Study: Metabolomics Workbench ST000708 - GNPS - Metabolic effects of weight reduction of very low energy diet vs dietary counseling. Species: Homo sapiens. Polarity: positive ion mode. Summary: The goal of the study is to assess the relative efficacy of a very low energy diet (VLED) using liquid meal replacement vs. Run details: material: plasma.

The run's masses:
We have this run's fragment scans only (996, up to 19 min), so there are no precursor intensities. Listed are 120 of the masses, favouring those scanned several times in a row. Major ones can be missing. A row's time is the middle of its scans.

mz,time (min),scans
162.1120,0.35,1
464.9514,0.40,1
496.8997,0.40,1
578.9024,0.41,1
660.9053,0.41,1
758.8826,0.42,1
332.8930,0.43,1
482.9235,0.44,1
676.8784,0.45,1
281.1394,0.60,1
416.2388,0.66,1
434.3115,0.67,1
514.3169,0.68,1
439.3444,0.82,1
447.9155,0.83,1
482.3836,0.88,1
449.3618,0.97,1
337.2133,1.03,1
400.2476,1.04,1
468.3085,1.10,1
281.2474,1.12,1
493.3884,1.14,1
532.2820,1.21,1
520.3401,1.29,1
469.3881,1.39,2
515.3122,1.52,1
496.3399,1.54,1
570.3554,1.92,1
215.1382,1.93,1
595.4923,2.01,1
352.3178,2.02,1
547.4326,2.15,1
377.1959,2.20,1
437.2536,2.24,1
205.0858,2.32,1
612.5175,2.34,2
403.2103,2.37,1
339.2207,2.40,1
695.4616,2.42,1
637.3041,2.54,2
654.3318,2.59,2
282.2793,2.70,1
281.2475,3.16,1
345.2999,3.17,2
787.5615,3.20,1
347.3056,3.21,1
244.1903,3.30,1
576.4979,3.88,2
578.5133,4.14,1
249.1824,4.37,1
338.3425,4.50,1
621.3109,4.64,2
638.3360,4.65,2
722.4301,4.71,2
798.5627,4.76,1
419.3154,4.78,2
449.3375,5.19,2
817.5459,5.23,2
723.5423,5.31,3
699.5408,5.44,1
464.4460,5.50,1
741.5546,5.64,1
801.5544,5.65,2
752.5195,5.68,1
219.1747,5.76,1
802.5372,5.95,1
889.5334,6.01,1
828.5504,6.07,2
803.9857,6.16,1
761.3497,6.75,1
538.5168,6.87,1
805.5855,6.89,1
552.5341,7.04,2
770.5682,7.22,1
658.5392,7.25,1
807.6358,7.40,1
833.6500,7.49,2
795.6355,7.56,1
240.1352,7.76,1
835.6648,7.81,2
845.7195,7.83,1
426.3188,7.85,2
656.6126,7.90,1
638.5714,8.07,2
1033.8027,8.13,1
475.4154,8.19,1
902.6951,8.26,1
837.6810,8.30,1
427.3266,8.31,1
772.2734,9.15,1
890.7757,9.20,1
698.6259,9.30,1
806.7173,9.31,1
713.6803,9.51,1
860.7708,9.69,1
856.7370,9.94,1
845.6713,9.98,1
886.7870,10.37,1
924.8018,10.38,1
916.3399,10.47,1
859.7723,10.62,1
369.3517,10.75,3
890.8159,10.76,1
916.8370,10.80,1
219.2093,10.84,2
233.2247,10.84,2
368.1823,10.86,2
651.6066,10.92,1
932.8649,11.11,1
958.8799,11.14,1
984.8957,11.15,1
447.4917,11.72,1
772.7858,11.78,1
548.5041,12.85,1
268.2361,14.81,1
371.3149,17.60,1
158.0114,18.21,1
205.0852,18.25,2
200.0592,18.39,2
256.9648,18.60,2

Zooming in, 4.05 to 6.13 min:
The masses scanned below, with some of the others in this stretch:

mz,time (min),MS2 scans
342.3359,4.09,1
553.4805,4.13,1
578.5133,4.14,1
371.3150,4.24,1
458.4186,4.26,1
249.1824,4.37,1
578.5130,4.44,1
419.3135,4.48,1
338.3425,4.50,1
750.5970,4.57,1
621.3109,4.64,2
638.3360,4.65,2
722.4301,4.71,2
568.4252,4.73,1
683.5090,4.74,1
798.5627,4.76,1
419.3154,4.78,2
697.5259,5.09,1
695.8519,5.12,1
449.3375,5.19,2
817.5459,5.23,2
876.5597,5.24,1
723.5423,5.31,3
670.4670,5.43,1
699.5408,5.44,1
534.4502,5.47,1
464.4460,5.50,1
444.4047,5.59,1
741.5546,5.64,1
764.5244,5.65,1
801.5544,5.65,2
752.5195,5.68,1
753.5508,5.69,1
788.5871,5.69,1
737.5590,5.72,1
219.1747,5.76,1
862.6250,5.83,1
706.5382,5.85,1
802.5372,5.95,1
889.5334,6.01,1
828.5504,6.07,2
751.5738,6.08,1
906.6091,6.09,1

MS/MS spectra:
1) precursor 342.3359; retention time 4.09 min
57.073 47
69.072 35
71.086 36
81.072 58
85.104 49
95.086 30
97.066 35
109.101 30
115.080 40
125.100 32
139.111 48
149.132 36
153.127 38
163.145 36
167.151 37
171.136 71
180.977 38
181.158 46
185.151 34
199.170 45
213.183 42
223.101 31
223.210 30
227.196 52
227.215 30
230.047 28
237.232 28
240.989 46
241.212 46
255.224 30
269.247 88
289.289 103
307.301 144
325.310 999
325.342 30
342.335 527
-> Ion formula C21H44NO2+; adduct and structure open. (p = 0.99).
Peak formulas, by exact mass:
  m/z 139.111 C9H15O+
  m/z 181.158 C12H21O+
  m/z 199.170 C12H23O2+
  m/z 269.247 C17H33O2+ loss of C4H11N
  m/z 289.289 C21H37+ loss of 2 H2O + NH3
  m/z 307.301 C21H39O+ loss of H2O + NH3
  m/z 325.310 C21H41O2+ loss of NH3
  m/z 342.335 precursor
Structure candidates for C21H40O2 [M+NH4]+, most likely first:
  10-[(1R,2S)-2-octylcyclopropyl]decanoic acid, CCCCCCCCC1CC1CCCCCCCCCC(=O)O, p=10%
  something else, p=90%

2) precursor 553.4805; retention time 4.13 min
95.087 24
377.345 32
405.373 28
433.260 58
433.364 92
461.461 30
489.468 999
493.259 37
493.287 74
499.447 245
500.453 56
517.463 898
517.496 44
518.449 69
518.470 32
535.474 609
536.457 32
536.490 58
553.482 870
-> Candidate ion formulas, none certain: C34H65O5+ 0.27.

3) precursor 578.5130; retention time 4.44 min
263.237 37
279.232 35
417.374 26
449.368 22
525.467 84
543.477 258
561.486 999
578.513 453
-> Ion C36H68NO4+, likely [M+NH4]+ of C36H64O4; structure open. (p = 0.87).
Peak formulas, by exact mass:
  m/z 525.467 C36H61O2+ loss of 2 H2O + NH3
  m/z 543.477 C36H63O3+ loss of H2O + NH3
  m/z 561.486 C36H65O4+ loss of NH3
  m/z 578.513 precursor

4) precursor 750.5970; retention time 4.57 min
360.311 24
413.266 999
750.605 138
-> Candidate ion formulas, none certain: C41H85NO8P+ 0.25.

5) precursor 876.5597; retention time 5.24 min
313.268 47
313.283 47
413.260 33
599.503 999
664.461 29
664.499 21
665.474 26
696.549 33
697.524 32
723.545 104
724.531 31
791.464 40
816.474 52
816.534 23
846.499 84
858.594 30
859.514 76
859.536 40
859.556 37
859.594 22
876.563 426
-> Fragments are those of a phosphatidylinositol. Mass fits PI 36:4, C45H79O13P, as [M+NH4]+. Sum composition; the individual chains are not resolved.
Peak formulas, by exact mass:
  m/z 599.503 C39H67O4+
  m/z 859.536 C45H80O13P+ loss of NH3
  m/z 876.563 precursor

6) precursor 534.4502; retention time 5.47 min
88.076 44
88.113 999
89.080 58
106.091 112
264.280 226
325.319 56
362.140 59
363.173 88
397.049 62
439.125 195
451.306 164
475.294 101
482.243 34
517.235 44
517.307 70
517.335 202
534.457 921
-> Low-mass fragments fit 88.113 C5H14N+. Candidate ion formulas, none certain: C33H60NO4+ 0.12.

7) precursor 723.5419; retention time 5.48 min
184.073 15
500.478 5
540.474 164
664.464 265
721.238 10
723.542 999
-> Ion C39H77N2NaO6P+, likely [M+Na]+ of C39H77N2O6P; structure open. (p = 0.84). Class: Sphingolipids.
Peak formulas, by exact mass:
  m/z 540.474 C34H63NNaO2+
  m/z 664.464 C36H68NNaO6P+ loss of C3H9N
  m/z 723.542 precursor

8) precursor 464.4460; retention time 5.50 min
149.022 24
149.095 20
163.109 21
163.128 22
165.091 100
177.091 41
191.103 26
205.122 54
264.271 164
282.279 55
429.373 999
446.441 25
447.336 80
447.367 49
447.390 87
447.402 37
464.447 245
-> Ion formula C30H58NO2+; adduct and structure open. A better scan would help confirm this. Much of the strong signal is not assigned to this ion.

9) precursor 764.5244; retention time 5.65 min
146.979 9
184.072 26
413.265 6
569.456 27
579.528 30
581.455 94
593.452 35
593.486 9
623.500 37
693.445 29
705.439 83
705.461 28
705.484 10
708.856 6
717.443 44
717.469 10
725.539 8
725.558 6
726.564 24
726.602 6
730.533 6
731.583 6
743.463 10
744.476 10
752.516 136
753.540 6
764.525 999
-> Ion formula probably C43H75NO8P+. A better scan would help confirm this.

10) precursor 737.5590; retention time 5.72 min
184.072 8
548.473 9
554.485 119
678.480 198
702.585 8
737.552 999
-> Ion formula C40H79N2NaO6P+; adduct and structure open. A better scan would help confirm this.

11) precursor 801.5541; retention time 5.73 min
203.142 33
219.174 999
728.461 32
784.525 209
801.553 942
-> [M+NH4]+ of C48H69N3O6; best candidate, uncertain: Irganox 3114, CC(C)(C)c1cc(Cn2c(=O)n(Cc3cc(C(C)(C)C)c(O)c(C(C)(C)C)c3)c(=O)n(Cc3cc(C(C)(C)C)c(O)c(C(C)(C)C)c3)c2=O)cc(C(C)(C)C)c1O. (p = 0.65). Class: Benzene and substituted derivatives.
Peak formulas, by exact mass:
  m/z 219.174 C15H23O+
  m/z 784.525 C48H70N3O6+ loss of NH3
  m/z 801.553 precursor
Structure candidates for C48H69N3O6 [M+NH4]+, most likely first:
  Irganox 3114, CC(C)(C)c1cc(Cn2c(=O)n(Cc3cc(C(C)(C)C)c(O)c(C(C)(C)C)c3)c(=O)n(Cc3cc(C(C)(C)C)c(O)c(C(C)(C)C)c3)c2=O)cc(C(C)(C)C)c1O, p=65%
  something else, p=35%

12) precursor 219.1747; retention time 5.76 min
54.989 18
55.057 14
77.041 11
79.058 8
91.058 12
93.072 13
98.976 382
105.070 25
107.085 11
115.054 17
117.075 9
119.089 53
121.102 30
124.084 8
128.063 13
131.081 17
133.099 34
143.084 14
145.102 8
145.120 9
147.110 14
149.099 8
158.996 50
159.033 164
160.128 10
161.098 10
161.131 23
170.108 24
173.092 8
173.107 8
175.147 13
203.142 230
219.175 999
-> Ion formula C15H23O+; adduct and structure open. A better scan would help confirm this.

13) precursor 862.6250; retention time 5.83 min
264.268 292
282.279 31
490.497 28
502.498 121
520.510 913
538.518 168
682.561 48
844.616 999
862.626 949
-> A weak lead: Hex2Cer 34:1;O2, C46H87NO13, [M+H]+. (p = 0.67).
Peak formulas, by exact mass:
  m/z 264.268 C18H34N+
  m/z 502.498 C34H64NO+
  m/z 520.510 C34H66NO2+
  m/z 538.518 C34H68NO3+
  m/z 682.561 C40H76NO7+
  m/z 844.616 C46H86NO12+ loss of H2O
  m/z 862.626 precursor

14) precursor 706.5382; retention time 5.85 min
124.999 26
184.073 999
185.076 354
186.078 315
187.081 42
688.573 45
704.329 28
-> PC 30:0, C38H76NO8P, [M+H]+; phosphatidylcholine by its class-specific fragments.
Peak formulas, by exact mass:
  m/z 184.073 C5H15NO4P+

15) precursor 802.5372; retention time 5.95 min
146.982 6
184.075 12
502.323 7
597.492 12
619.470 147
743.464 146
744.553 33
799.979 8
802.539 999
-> Likely the lipid PC 36:5 (C44H78NO8P, [M+Na]+). (p = 0.85).
Peak formulas, by exact mass:
  m/z 184.075 C12H10NO+
  m/z 743.464 C41H69NaO8P+ loss of C3H9N
  m/z 802.539 precursor

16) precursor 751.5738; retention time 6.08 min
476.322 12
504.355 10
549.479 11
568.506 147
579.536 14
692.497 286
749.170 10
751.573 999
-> Ion C41H81N2NaO6P+, likely [M+Na]+ of C41H81N2O6P; structure open. (p = 0.82). Class: Sphingolipids.
Peak formulas, by exact mass:
  m/z 568.506 C36H67NNaO2+
  m/z 692.497 C38H72NNaO6P+ loss of C3H9N
  m/z 751.573 precursor

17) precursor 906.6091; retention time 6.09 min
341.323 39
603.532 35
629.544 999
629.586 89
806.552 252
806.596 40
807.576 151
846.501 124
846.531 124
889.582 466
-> Ion formula C47H89NO13P+; adduct and structure open. (p = 1.00).
Peak formulas, by exact mass:
  m/z 629.586 C42H77O3+
  m/z 806.552 C42H81NO11P+
  m/z 807.576 C43H84O11P+ loss of C4H5NO2
  m/z 889.582 C47H86O13P+ loss of NH3

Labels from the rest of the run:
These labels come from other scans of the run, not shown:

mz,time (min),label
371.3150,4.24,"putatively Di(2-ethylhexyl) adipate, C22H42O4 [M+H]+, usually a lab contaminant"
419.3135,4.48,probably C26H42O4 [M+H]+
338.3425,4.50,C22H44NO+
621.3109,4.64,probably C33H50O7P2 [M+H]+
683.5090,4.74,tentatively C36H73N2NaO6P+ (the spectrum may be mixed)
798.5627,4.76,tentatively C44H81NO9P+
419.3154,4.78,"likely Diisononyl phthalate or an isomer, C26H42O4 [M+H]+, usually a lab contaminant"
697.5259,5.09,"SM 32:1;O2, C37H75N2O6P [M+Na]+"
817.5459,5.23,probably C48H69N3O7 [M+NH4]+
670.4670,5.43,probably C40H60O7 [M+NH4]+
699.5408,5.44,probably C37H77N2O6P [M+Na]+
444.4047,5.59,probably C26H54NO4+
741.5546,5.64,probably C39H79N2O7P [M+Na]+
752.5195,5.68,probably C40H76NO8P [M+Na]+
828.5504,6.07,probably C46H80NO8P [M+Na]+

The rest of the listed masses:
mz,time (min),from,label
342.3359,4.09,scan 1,C21H44NO2+
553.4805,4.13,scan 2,unlabelled
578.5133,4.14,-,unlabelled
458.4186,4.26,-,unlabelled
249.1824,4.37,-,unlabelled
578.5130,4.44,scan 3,probably C36H64O4 [M+NH4]+
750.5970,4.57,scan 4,unlabelled
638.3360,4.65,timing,probably [M+NH4]+ of the molecule that gives 621.3109 (C33H50O7P2)
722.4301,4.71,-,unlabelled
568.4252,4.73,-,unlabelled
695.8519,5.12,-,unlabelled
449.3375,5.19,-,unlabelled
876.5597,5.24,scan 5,"PI 36:4, C45H79O13P [M+NH4]+"
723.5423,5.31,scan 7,probably C39H77N2O6P [M+Na]+
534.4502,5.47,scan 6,unlabelled
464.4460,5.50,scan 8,probably C30H58NO2+ (the spectrum may be mixed)
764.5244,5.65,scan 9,tentatively C43H75NO8P+
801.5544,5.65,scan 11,"tentatively Irganox 3114, C48H69N3O6 [M+NH4]+, usually a lab contaminant"
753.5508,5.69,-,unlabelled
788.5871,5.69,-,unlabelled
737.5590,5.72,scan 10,probably C40H79N2NaO6P+
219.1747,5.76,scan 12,probably C15H23O+
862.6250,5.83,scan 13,"tentatively Hex2Cer 34:1;O2, C46H87NO13 [M+H]+"
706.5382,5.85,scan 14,"PC 30:0, C38H76NO8P [M+H]+"
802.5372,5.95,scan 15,"likely PC 36:5, C44H78NO8P [M+Na]+"
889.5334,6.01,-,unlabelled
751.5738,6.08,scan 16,probably C41H81N2O6P [M+Na]+
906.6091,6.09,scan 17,C47H89NO13P+

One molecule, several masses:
- At 4.64 min, 2 masses probably come from one molecule, C33H50O7P2: 621.3109 [M+H]+ and 638.3360 [M+NH4]+.